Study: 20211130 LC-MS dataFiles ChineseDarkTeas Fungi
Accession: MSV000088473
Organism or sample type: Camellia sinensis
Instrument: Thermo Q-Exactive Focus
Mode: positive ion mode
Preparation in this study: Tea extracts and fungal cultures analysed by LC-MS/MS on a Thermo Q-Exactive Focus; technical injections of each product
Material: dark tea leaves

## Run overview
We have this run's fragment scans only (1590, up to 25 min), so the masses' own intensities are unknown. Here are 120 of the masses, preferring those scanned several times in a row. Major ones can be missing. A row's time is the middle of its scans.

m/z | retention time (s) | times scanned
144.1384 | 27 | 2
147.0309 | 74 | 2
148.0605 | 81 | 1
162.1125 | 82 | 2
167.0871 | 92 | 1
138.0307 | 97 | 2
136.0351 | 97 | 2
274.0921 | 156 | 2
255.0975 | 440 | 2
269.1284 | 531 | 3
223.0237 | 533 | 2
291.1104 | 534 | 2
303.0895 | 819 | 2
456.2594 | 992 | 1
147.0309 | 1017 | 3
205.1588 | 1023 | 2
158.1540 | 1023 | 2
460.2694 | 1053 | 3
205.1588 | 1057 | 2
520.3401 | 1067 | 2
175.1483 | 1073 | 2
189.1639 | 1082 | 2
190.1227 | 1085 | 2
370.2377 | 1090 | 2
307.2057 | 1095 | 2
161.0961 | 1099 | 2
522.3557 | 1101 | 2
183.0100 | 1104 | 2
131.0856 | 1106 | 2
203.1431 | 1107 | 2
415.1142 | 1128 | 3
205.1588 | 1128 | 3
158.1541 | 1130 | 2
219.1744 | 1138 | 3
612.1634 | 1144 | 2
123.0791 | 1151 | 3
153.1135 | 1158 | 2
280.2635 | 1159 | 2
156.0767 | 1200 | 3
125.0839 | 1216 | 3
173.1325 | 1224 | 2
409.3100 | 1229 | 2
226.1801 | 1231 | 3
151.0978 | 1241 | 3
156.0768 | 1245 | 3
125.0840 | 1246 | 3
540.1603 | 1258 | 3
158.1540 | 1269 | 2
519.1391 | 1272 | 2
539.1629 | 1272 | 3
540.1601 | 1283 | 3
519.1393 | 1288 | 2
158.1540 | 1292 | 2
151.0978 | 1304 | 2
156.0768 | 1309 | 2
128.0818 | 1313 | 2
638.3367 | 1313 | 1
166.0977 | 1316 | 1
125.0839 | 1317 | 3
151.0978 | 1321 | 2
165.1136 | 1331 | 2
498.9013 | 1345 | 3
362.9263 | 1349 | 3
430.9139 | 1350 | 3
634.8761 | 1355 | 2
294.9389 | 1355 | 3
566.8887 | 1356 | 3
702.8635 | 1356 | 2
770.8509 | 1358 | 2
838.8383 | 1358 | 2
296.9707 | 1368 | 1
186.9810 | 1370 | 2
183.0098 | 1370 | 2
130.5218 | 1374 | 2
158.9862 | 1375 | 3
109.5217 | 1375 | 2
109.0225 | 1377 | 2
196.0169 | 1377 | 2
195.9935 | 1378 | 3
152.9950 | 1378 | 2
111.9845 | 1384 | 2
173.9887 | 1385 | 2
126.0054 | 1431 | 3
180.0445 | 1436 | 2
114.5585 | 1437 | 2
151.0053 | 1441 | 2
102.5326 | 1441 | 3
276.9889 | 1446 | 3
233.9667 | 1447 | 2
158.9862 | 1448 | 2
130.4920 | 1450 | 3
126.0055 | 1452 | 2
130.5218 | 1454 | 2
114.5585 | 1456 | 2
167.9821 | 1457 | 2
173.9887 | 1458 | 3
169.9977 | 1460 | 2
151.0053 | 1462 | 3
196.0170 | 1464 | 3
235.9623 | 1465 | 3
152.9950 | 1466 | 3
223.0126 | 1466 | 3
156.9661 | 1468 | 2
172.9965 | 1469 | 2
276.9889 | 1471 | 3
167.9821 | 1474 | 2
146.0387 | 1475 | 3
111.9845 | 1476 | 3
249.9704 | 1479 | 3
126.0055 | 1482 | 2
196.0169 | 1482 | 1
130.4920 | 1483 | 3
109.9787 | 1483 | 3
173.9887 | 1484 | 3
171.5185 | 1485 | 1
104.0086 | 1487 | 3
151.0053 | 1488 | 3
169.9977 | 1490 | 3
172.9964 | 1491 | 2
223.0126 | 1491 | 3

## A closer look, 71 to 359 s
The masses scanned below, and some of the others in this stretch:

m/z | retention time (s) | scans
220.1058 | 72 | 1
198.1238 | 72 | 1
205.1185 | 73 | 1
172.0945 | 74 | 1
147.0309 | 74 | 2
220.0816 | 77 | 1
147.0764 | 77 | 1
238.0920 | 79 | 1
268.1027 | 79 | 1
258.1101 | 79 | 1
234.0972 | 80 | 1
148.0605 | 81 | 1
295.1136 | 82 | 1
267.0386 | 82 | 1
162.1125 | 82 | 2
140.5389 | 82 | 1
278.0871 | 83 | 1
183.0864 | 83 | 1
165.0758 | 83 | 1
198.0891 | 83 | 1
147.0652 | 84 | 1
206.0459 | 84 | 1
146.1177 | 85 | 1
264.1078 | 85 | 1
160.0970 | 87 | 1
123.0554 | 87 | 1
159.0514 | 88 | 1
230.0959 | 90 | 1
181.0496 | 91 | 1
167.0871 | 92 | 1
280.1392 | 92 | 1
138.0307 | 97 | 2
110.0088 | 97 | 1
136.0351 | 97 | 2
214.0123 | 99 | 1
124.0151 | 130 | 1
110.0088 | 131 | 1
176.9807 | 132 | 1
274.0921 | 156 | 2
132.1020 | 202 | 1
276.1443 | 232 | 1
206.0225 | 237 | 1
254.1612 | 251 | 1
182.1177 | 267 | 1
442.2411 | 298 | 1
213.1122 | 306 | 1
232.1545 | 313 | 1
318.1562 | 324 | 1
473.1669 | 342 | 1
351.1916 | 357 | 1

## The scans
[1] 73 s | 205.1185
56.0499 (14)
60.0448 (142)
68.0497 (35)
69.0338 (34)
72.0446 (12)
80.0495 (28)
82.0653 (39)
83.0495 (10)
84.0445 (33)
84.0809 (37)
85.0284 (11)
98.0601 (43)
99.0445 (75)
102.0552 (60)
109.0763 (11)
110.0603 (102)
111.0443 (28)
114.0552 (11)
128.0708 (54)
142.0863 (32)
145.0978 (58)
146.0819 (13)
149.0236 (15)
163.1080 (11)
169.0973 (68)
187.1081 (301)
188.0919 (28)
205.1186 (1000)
C8H17N2O4+; most likely C8H16N2O4 as [M+H]+. No structure assigned. Estimated probability 0.94.
Peaks:
- 205.1186 C8H17N2O4+ precursor
- 188.0919 C8H14NO4+ (loss of NH3)
- 187.1081 C8H15N2O3+ (loss of H2O)
- 169.0973 C8H13N2O2+ (loss of 2 H2O)
- 146.0819 C6H12NO3+ (loss of C2H5NO)
- 145.0978 C6H13N2O2+ (loss of C2H4O2)
- 142.0863 C7H12NO2+ (loss of CH5NO2)
- 128.0708 C6H10NO2+ (loss of C2H7NO2)
- 111.0443 C6H7O2+
- 110.0603 C6H8NO+
- 102.0552 C4H8NO2+
- 99.0445 C5H7O2+
- 98.0601 C5H8NO+
- 84.0809 C5H10N+
- 84.0445 C4H6NO+
- 82.0653 C5H8N+
- 80.0495 C5H6N+
- 69.0338 C4H5O+
- 68.0497 C4H6N+
- 60.0448 C2H6NO+
- 56.0499 C3H6N+
Candidates for C8H16N2O4 [M+H]+, with the chance of each:
- 33% N-[6-(aminomethyl)-4,5-dihydroxyoxan-3-yl]acetamide, CC(=O)NC1COC(CN)C(O)C1O
- 4% CC(=O)NC1CNC(CO)C(O)C1O
- 63% something else

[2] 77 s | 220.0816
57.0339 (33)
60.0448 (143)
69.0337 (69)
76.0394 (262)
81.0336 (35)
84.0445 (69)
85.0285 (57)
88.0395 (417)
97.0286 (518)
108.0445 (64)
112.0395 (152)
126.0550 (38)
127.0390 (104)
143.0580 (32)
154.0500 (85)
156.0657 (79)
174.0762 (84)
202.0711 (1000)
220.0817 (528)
Composition C8H14NO6+; not identified further. Estimated probability 1.00. Class: Carboxylic acids and derivatives.
Peaks:
- 220.0817 C8H14NO6+ precursor
- 202.0711 C8H12NO5+ (loss of H2O)
- 174.0762 C7H12NO4+ (loss of CH2O2)
- 156.0657 C7H10NO3+ (loss of CH2O2 + H2O)
- 154.0500 C7H8NO3+
- 127.0390 C6H7O3+ (loss of C2H7NO3)
- 112.0395 C5H6NO2+
- 108.0445 C6H6NO+
- 97.0286 C5H5O2+
- 88.0395 C3H6NO2+
- 85.0285 C4H5O2+
- 84.0445 C4H6NO+
- 76.0394 C2H6NO2+
- 69.0337 C4H5O+
- 60.0448 C2H6NO+

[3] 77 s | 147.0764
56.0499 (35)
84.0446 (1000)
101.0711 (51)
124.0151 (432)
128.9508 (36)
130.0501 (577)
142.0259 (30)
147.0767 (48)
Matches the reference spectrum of Glutamine. Formula C5H10N2O3, ion [M+H]+, structure N=C(O)CCC(N)C(=O)O. Compound class: Carboxylic acids and derivatives.
Peaks:
- 147.0767 C5H11N2O3+ precursor
- 130.0501 C5H8NO3+ (loss of NH3)
- 101.0711 C4H9N2O+ (loss of CH2O2)
- 84.0446 C4H6NO+ (loss of CH5NO2)
- 56.0499 C3H6N+ (loss of C2H5NO3)

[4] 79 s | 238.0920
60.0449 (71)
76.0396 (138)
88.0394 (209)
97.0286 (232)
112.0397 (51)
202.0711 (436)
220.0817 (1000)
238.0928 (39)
C8H16NO7+; most likely C8H15NO7 as [M+H]+. No structure assigned. Estimated probability 0.98. Class: Carboxylic acids and derivatives.
Peaks:
- 238.0928 C8H16NO7+ precursor
- 220.0817 C8H14NO6+ (loss of H2O)
- 202.0711 C8H12NO5+ (loss of 2 H2O)
- 112.0397 C5H6NO2+
- 97.0286 C5H5O2+
- 88.0394 C3H6NO2+
- 76.0396 C2H6NO2+
- 60.0449 C2H6NO+

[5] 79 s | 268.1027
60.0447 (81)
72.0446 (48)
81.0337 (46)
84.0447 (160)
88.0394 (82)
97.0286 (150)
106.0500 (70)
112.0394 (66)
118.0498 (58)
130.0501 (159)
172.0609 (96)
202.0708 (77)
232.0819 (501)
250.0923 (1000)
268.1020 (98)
C9H18NO8+; most likely C9H17NO8 as [M+H]+. No structure assigned. Estimated probability 0.98.
Peaks:
- 268.1020 C9H18NO8+ precursor
- 250.0923 C9H16NO7+ (loss of H2O)
- 232.0819 C9H14NO6+ (loss of 2 H2O)
- 202.0708 C8H12NO5+
- 172.0609 C7H10NO4+
- 130.0501 C5H8NO3+
- 118.0498 C4H8NO3+
- 112.0394 C5H6NO2+
- 106.0500 C3H8NO3+
- 97.0286 C5H5O2+
- 88.0394 C3H6NO2+
- 84.0447 C4H6NO+
- 81.0337 C5H5O+
- 72.0446 C3H6NO+
- 60.0447 C2H6NO+
Candidates for C9H17NO8 [M+H]+, with the chance of each:
- 11% N-(1-Deoxy-1-fructosyl)serine, O=C(O)C(CO)NCC1(O)OC(CO)C(O)C1O
- 89% something else

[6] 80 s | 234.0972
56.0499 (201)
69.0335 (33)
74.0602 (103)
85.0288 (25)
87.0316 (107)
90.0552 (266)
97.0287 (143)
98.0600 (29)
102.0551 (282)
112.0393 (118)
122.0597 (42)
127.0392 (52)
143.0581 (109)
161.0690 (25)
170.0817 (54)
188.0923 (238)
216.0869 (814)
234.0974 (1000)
Composition C9H16NO6+; not identified further. Estimated probability 1.00. Class: Carboxylic acids and derivatives.
Peaks:
- 234.0974 C9H16NO6+ precursor
- 216.0869 C9H14NO5+ (loss of H2O)
- 188.0923 C8H14NO4+ (loss of CH2O2)
- 170.0817 C8H12NO3+ (loss of CH2O2 + H2O)
- 127.0392 C6H7O3+
- 122.0597 C7H8NO+
- 112.0393 C5H6NO2+
- 102.0551 C4H8NO2+
- 97.0287 C5H5O2+
- 90.0552 C3H8NO2+
- 74.0602 C3H8NO+
- 69.0335 C4H5O+
- 56.0499 C3H6N+

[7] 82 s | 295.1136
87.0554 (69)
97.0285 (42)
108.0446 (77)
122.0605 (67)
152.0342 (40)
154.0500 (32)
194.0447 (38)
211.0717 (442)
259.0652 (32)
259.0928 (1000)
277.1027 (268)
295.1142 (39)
C10H19N2O8+; most likely C10H18N2O8 as [M+H]+. No structure assigned. Estimated probability 0.95. Class: Carboxylic acids and derivatives.
Peaks:
- 295.1142 C10H19N2O8+ precursor
- 277.1027 C10H17N2O7+ (loss of H2O)
- 259.0928 C10H15N2O6+ (loss of 2 H2O)
- 211.0717 C9H11N2O4+
- 122.0605 C7H8NO+
- 108.0446 C6H6NO+
- 97.0285 C5H5O2+
- 87.0554 C3H7N2O+
Candidates for C10H18N2O8 [M+H]+, with the chance of each:
- 31% Fructose-asparagine, NC(=O)CC(NCC(=O)C(O)C(O)C(O)CO)C(=O)O
- 4% NC(=O)CC(NCC1(O)OCC(O)C(O)C1O)C(=O)O
- 4% NC(=O)CC(NC(C=O)C(O)C(O)C(O)CO)C(=O)O (in silico)
- 61% something else

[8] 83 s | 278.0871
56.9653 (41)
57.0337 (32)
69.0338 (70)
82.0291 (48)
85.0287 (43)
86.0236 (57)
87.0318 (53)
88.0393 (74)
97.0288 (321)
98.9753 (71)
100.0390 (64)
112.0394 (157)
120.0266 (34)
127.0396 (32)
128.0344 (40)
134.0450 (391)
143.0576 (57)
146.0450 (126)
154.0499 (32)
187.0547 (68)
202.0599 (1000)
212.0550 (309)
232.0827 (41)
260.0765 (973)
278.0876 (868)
Composition C10H16NO8+; not identified further. Estimated probability 1.00. Class: Carboxylic acids and derivatives.
Peaks:
- 278.0876 C10H16NO8+ precursor
- 260.0765 C10H14NO7+ (loss of H2O)
- 232.0827 C9H14NO6+ (loss of CH2O2)
- 212.0550 C9H10NO5+
- 146.0450 C5H8NO4+
- 134.0450 C4H8NO4+
- 112.0394 C5H6NO2+
- 100.0390 C4H6NO2+
- 97.0288 C5H5O2+
- 88.0393 C3H6NO2+
- 86.0236 C3H4NO2+
- 85.0287 C4H5O2+
- 82.0291 C4H4NO+
- 69.0338 C4H5O+
Candidates for C10H17NO9 [M+H-H2O]+, with the chance of each:
- 6% O=CC(NC(CC(=O)O)C(=O)O)C(O)C(O)C(O)CO
- 5% O=C(O)CC(NCC(=O)C(O)C(O)C(O)CO)C(=O)O
- 89% something else

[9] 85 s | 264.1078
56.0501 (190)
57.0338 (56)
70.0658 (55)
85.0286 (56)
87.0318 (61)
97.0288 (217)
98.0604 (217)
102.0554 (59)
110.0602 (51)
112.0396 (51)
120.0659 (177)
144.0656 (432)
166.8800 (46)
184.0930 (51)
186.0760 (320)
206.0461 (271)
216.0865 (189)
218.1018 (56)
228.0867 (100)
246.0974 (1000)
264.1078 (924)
Composition C10H18NO7+; not identified further. Estimated probability 0.98.
Peaks:
- 264.1078 C10H18NO7+ precursor
- 246.0974 C10H16NO6+ (loss of H2O)
- 228.0867 C10H14NO5+ (loss of 2 H2O)
- 218.1018 C9H16NO5+ (loss of CH2O2)
- 216.0865 C9H14NO5+ (loss of CH4O2)
- 186.0760 C8H12NO4+ (loss of C2H6O3)
- 144.0656 C6H10NO3+
- 120.0659 C4H10NO3+
- 112.0396 C5H6NO2+
- 110.0602 C6H8NO+
- 102.0554 C4H8NO2+
- 98.0604 C5H8NO+
- 97.0288 C5H5O2+
- 85.0286 C4H5O2+
- 70.0658 C4H8N+
- 57.0338 C3H5O+
- 56.0501 C3H6N+

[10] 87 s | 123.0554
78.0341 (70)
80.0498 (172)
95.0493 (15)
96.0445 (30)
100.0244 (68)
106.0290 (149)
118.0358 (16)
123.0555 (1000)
Tentatively Nicotinamide, NC(=O)c1cccnc1 (C6H6N2O, [M+H]+). Estimated probability 0.66. Class: Pyridines and derivatives.
Peaks:
- 123.0555 C6H7N2O+ precursor
- 106.0290 C6H4NO+ (loss of NH3)
- 96.0445 C5H6NO+ (loss of HCN)
- 80.0498 C5H6N+ (loss of HNCO)
- 78.0341 C5H4N+ (loss of CH3NO)
Candidates for C6H6N2O [M+H]+, with the chance of each:
- 66% Nicotinamide, NC(=O)c1cccnc1
- 5% Isonicotinamide, NC(=O)c1ccncc1
- 29% something else

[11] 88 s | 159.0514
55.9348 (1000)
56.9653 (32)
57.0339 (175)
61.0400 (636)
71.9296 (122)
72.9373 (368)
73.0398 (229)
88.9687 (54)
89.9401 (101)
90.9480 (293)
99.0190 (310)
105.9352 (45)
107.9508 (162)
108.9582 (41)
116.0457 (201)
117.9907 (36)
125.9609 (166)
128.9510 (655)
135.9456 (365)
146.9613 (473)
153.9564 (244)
C4H7N4O3+; most likely C4H6N4O3 as [M+H]+. No structure assigned. Much of the strong signal is not assigned to this ion.

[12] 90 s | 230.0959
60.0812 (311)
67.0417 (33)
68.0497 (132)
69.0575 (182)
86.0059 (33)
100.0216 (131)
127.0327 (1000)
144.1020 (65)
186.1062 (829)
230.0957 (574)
Level 2: Ergothioneine | C9H15N3O2S | [M+H]+ | C[N+](C)(C)C(Cc1c[nH]c(=S)[nH]1)C(=O)[O-]. Belongs to Organic acids and derivatives > Carboxylic acids and derivatives.
Peaks:
- 230.0957 C9H16N3O2S+ precursor
- 186.1062 C8H16N3S+ (loss of CO2)
- 127.0327 C5H7N2S+
- 100.0216 C4H6NS+
- 86.0059 C3H4NS+
- 68.0497 C4H6N+
- 60.0812 C3H10N+ protonated trimethylamine

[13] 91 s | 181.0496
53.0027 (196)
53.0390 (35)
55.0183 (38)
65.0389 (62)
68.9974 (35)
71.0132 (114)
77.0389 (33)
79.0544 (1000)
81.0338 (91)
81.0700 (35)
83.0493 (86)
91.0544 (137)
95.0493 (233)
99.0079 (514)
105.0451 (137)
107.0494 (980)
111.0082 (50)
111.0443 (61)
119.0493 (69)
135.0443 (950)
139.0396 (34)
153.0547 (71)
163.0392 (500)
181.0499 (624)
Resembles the [M+H-H2O]+ spectrum of Vanylglycol (COc1cc(C(O)CO)ccc1O, m/z 167.0703); the precursor differs by +O -H2. Ion formula C9H9O4+. Treat the relationship as a lead only.
Peaks:
- 181.0499 C9H9O4+ precursor
- 163.0392 C9H7O3+ (loss of H2O)
- 139.0396 C7H7O3+ (loss of C2H2O)
- 135.0443 C8H7O2+ (loss of CH2O2)
- 111.0443 C6H7O2+ (loss of C3H2O2)
- 107.0494 C7H7O+ (loss of C2H2O3)
- 95.0493 C6H7O+ (loss of C3H2O3)
- 91.0544 C7H7+ (loss of C2H2O4)
- 81.0338 C5H5O+
- 79.0544 C6H7+
- 77.0389 C6H5+
- 65.0389 C5H5+
- 53.0390 C4H5+

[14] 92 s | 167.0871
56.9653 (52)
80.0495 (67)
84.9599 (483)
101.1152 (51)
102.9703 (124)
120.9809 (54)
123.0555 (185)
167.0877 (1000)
Unknown.

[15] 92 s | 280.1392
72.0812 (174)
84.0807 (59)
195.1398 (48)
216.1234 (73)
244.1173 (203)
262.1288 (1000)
C11H22NO7+; most likely C11H21NO7 as [M+H]+. No structure assigned. Estimated probability 0.93. Class: Carboxylic acids and derivatives.
Peaks:
- 262.1288 C11H20NO6+ (loss of H2O)
- 216.1234 C10H18NO4+ (loss of CH2O2 + H2O)
- 84.0807 C5H10N+
- 72.0812 C4H10N+
Candidates for C11H21NO7 [M+H]+, with the chance of each:
- 15% N-(1-Deoxy-1-fructosyl)valine, CC(C)C(NCC1(O)OC(CO)C(O)C1O)C(=O)O
- 8% CC(C)C(NCC(=O)C(O)C(O)C(O)CO)C(=O)O
- 7% N-(1-deoxy-fructopyranos-1-yl)-valine betaine, CC(C)C(NCC1(O)OCC(O)C(O)C1O)C(=O)O
- 70% something else

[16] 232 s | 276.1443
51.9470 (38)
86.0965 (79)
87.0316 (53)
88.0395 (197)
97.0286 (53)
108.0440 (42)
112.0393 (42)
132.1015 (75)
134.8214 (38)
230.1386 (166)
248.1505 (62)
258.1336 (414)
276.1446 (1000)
Composition C12H22NO6+; not identified further. Estimated probability 0.99. Class: Carboxylic acids and derivatives.
Peaks:
- 276.1446 C12H22NO6+ precursor
- 258.1336 C12H20NO5+ (loss of H2O)
- 248.1505 C11H22NO5+ (loss of CO)
- 230.1386 C11H20NO4+ (loss of CH2O2)
- 132.1015 C6H14NO2+
- 112.0393 C5H6NO2+
- 108.0440 C6H6NO+
- 97.0286 C5H5O2+
- 88.0395 C3H6NO2+
- 86.0965 C5H12N+

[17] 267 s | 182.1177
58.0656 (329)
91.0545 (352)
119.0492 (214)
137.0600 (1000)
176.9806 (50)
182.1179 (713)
C10H16NO2+; most likely C10H15NO2 as [M+H]+. No structure assigned. Estimated probability 0.82. Class: Phenols.
Peaks:
- 182.1179 C10H16NO2+ precursor
- 137.0600 C8H9O2+ (loss of C2H7N)
- 119.0492 C8H7O+
- 91.0545 C7H7+ (loss of C3H9NO2)
- 58.0656 C3H8N+
Candidates for C10H15NO2 [M+H]+, with the chance of each:
- 30% N,N-Dimethyldopamine, CN(C)CCc1ccc(O)c(O)c1
- 70% something else

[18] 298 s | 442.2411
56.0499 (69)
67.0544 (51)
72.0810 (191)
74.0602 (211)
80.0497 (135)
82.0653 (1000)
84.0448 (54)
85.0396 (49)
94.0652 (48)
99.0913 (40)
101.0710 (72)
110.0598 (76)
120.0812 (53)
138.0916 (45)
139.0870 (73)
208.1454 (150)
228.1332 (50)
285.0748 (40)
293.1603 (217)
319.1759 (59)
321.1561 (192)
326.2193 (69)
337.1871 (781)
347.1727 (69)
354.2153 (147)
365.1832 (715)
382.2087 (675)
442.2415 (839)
Small ions: 139.0870 C7H11N2O+, 120.0812 C8H10N+, 110.0598 C6H8NO+, 101.0710 C4H9N2O+, 84.0448 C4H6NO+, 82.0653 C5H8N+, 80.0497 C5H6N+, 74.0602 C3H8NO+, 72.0810 C4H10N+, 67.0544 C5H7+, 56.0499 C3H6N+.

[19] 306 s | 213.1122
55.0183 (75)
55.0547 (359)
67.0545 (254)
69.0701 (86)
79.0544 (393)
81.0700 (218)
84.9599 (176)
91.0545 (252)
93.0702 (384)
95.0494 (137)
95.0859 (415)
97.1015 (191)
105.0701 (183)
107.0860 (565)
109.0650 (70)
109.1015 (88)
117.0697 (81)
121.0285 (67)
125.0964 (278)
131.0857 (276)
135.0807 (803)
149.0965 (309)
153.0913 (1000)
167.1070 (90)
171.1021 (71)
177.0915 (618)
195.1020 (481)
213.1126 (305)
Level 3: related to the [M+H]+ ion of Alyxialactone, CC1C(O)CC2C(CO)C(=O)OCC12, with +C (+12.0000 Da). Formula C11H16O4, [M+H]+. The scaffold is a hypothesis.
Peaks:
- 213.1126 C11H17O4+ precursor
- 195.1020 C11H15O3+ (loss of H2O)
- 177.0915 C11H13O2+ (loss of 2 H2O)
- 153.0913 C9H13O2+ (loss of C2H4O2)
- 149.0965 C10H13O+ (loss of CH2O2 + H2O)
- 135.0807 C9H11O+ (loss of C2H6O3)
- 131.0857 C10H11+
- 125.0964 C8H13O+ (loss of C3H4O3)
- 117.0697 C9H9+
- 109.1015 C8H13+
- 109.0650 C7H9O+
- 107.0860 C8H11+
- 105.0701 C8H9+
- 95.0859 C7H11+
- 93.0702 C7H9+
- 91.0545 C7H7+
- 81.0700 C6H9+
- 79.0544 C6H7+

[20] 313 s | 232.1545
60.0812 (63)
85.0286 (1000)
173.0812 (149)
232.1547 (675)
Composition C11H22NO4+; not identified further. Estimated probability 1.00. Class: Fatty Acyls.
Peaks:
- 232.1547 C11H22NO4+ precursor
- 173.0812 C8H13O4+ (loss of C3H9N)
- 85.0286 C4H5O2+
- 60.0812 C3H10N+

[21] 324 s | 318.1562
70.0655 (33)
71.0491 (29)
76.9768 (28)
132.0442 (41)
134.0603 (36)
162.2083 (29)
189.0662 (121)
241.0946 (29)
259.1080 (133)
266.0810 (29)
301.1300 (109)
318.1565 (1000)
Ion formula probably C15H20N5O3+. Estimated probability 0.74.
Peaks:
- 318.1565 C15H20N5O3+ precursor
- 301.1300 C15H17N4O3+ (loss of NH3)
- 259.1080 C14H15N2O3+ (loss of CH5N3)
- 189.0662 C10H9N2O2+
- 134.0603 C8H8NO+
- 132.0442 C8H6NO+
- 71.0491 C4H7O+
- 70.0655 C4H8N+

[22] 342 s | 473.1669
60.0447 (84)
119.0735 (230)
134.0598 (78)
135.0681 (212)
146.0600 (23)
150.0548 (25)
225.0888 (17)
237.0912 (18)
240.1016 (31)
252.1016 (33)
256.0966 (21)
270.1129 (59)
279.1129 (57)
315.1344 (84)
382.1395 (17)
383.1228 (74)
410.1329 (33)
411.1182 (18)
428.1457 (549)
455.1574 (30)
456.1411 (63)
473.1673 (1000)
Ion formula probably C22H25N4O8+. Estimated probability 0.57.
Peaks:
- 473.1673 C22H25N4O8+ precursor
- 456.1411 C22H22N3O8+ (loss of NH3)
- 455.1574 C22H23N4O7+ (loss of H2O)
- 428.1457 C21H22N3O7+ (loss of CH3NO)
- 315.1344 C17H19N2O4+
- 279.1129 C17H15N2O2+
- 270.1129 C16H16NO3+
- 252.1016 C16H14NO2+
- 240.1016 C15H14NO2+
- 150.0548 C8H8NO2+
- 146.0600 C9H8NO+
- 135.0681 C8H9NO+•
- 134.0598 C8H8NO+
- 119.0735 C8H9N+•
- 60.0447 C2H6NO+
Candidates for C22H24N4O8 [M+H]+, with the chance of each:
- 21% NC(=O)C(O)C1NC(=O)C(N)Cc2ccc(O)c(c2)Oc2cccc(c2)CC(C(=O)O)NC1=O
- 16% NC(=O)C(O)C1N=C(O)C(N)Cc2ccc(O)c(c2)Oc2ccc(cc2)CC(C(=O)O)N=C1O
- 63% something else

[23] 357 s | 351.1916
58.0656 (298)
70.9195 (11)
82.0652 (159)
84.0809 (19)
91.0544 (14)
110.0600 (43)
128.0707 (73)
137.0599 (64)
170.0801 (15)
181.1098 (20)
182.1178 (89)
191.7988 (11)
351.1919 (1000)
Ranked ion formulas (unconfirmed): C18H27N2O5+ 0.83. The first would be C18H26N2O5 as [M+H]+. Assuming C18H27N2O5+: assigned ions: 182.1178 C10H16NO2+, 137.0599 C8H9O2+, 128.0707 C6H10NO2+, 110.0600 C6H8NO+, 91.0544 C7H7+, 84.0809 C5H10N+, 82.0652 C5H8N+, 58.0656 C3H8N+.

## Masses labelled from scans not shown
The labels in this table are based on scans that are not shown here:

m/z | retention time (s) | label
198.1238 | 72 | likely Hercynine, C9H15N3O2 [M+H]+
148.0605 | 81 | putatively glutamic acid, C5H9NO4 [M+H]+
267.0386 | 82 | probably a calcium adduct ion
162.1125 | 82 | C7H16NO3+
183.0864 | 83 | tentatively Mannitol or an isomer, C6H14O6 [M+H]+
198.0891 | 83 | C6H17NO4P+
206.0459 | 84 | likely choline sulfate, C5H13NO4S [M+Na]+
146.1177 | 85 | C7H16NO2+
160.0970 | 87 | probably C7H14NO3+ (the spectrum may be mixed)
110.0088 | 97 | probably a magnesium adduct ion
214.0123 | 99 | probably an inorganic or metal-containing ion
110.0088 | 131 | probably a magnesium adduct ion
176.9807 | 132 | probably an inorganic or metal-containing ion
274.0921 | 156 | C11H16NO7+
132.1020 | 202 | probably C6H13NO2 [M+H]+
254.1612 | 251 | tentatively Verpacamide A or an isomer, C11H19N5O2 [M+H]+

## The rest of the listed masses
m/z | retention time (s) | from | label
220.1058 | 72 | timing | probably [M+Na]+ of the molecule that gives 198.1238 (likely Hercynine)
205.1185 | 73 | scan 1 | probably C8H16N2O4 [M+H]+
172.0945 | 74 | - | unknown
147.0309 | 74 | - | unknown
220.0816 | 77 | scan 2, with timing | probably [M+H-H2O]+ of the molecule that gives 238.0920 (C8H15NO7)
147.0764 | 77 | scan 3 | putatively Glutamine, C5H10N2O3 [M+H]+
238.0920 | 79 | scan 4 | probably C8H15NO7 [M+H]+
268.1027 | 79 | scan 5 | probably C9H17NO8 [M+H]+
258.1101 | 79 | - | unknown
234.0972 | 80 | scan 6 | C9H16NO6+
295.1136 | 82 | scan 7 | probably C10H18N2O8 [M+H]+
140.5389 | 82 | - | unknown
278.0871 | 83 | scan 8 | C10H16NO8+
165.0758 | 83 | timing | probably [M+H-H2O]+ of the molecule that gives 183.0864 (tentatively Mannitol or an isomer)
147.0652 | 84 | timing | probably [M+H-2H2O]+ of the molecule that gives 183.0864 (tentatively Mannitol or an isomer)
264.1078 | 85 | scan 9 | C10H18NO7+
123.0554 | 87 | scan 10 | tentatively Nicotinamide, C6H6N2O [M+H]+
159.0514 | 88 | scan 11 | probably C4H6N4O3 [M+H]+ (the spectrum may be mixed)
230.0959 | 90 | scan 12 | putatively Ergothioneine, C9H15N3O2S [M+H]+
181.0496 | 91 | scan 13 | C9H9O4+
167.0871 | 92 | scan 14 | unknown
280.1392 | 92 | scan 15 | probably C11H21NO7 [M+H]+
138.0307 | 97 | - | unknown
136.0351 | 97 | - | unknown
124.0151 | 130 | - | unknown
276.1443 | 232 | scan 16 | C12H22NO6+
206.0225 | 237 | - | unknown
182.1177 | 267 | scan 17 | probably C10H15NO2 [M+H]+
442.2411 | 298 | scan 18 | unknown
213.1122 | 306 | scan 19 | probably C11H16O4 [M+H]+
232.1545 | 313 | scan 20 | C11H22NO4+
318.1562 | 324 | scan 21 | tentatively C15H20N5O3+
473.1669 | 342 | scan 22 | tentatively C22H25N4O8+
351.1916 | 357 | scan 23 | unknown

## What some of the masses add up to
- At 72 s, 2 masses probably come from one molecule, likely Hercynine (C9H15N3O2): 198.1238 [M+H]+ and 220.1058 [M+Na]+.
- At 79 s, 2 masses probably come from one molecule, C8H15NO7: 238.0920 [M+H]+ and 220.0816 [M+H-H2O]+.
- At 83 s, 3 masses probably come from one molecule, tentatively Mannitol or an isomer (C6H14O6): 183.0864 [M+H]+, 165.0758 [M+H-H2O]+ and 147.0652 [M+H-2H2O]+.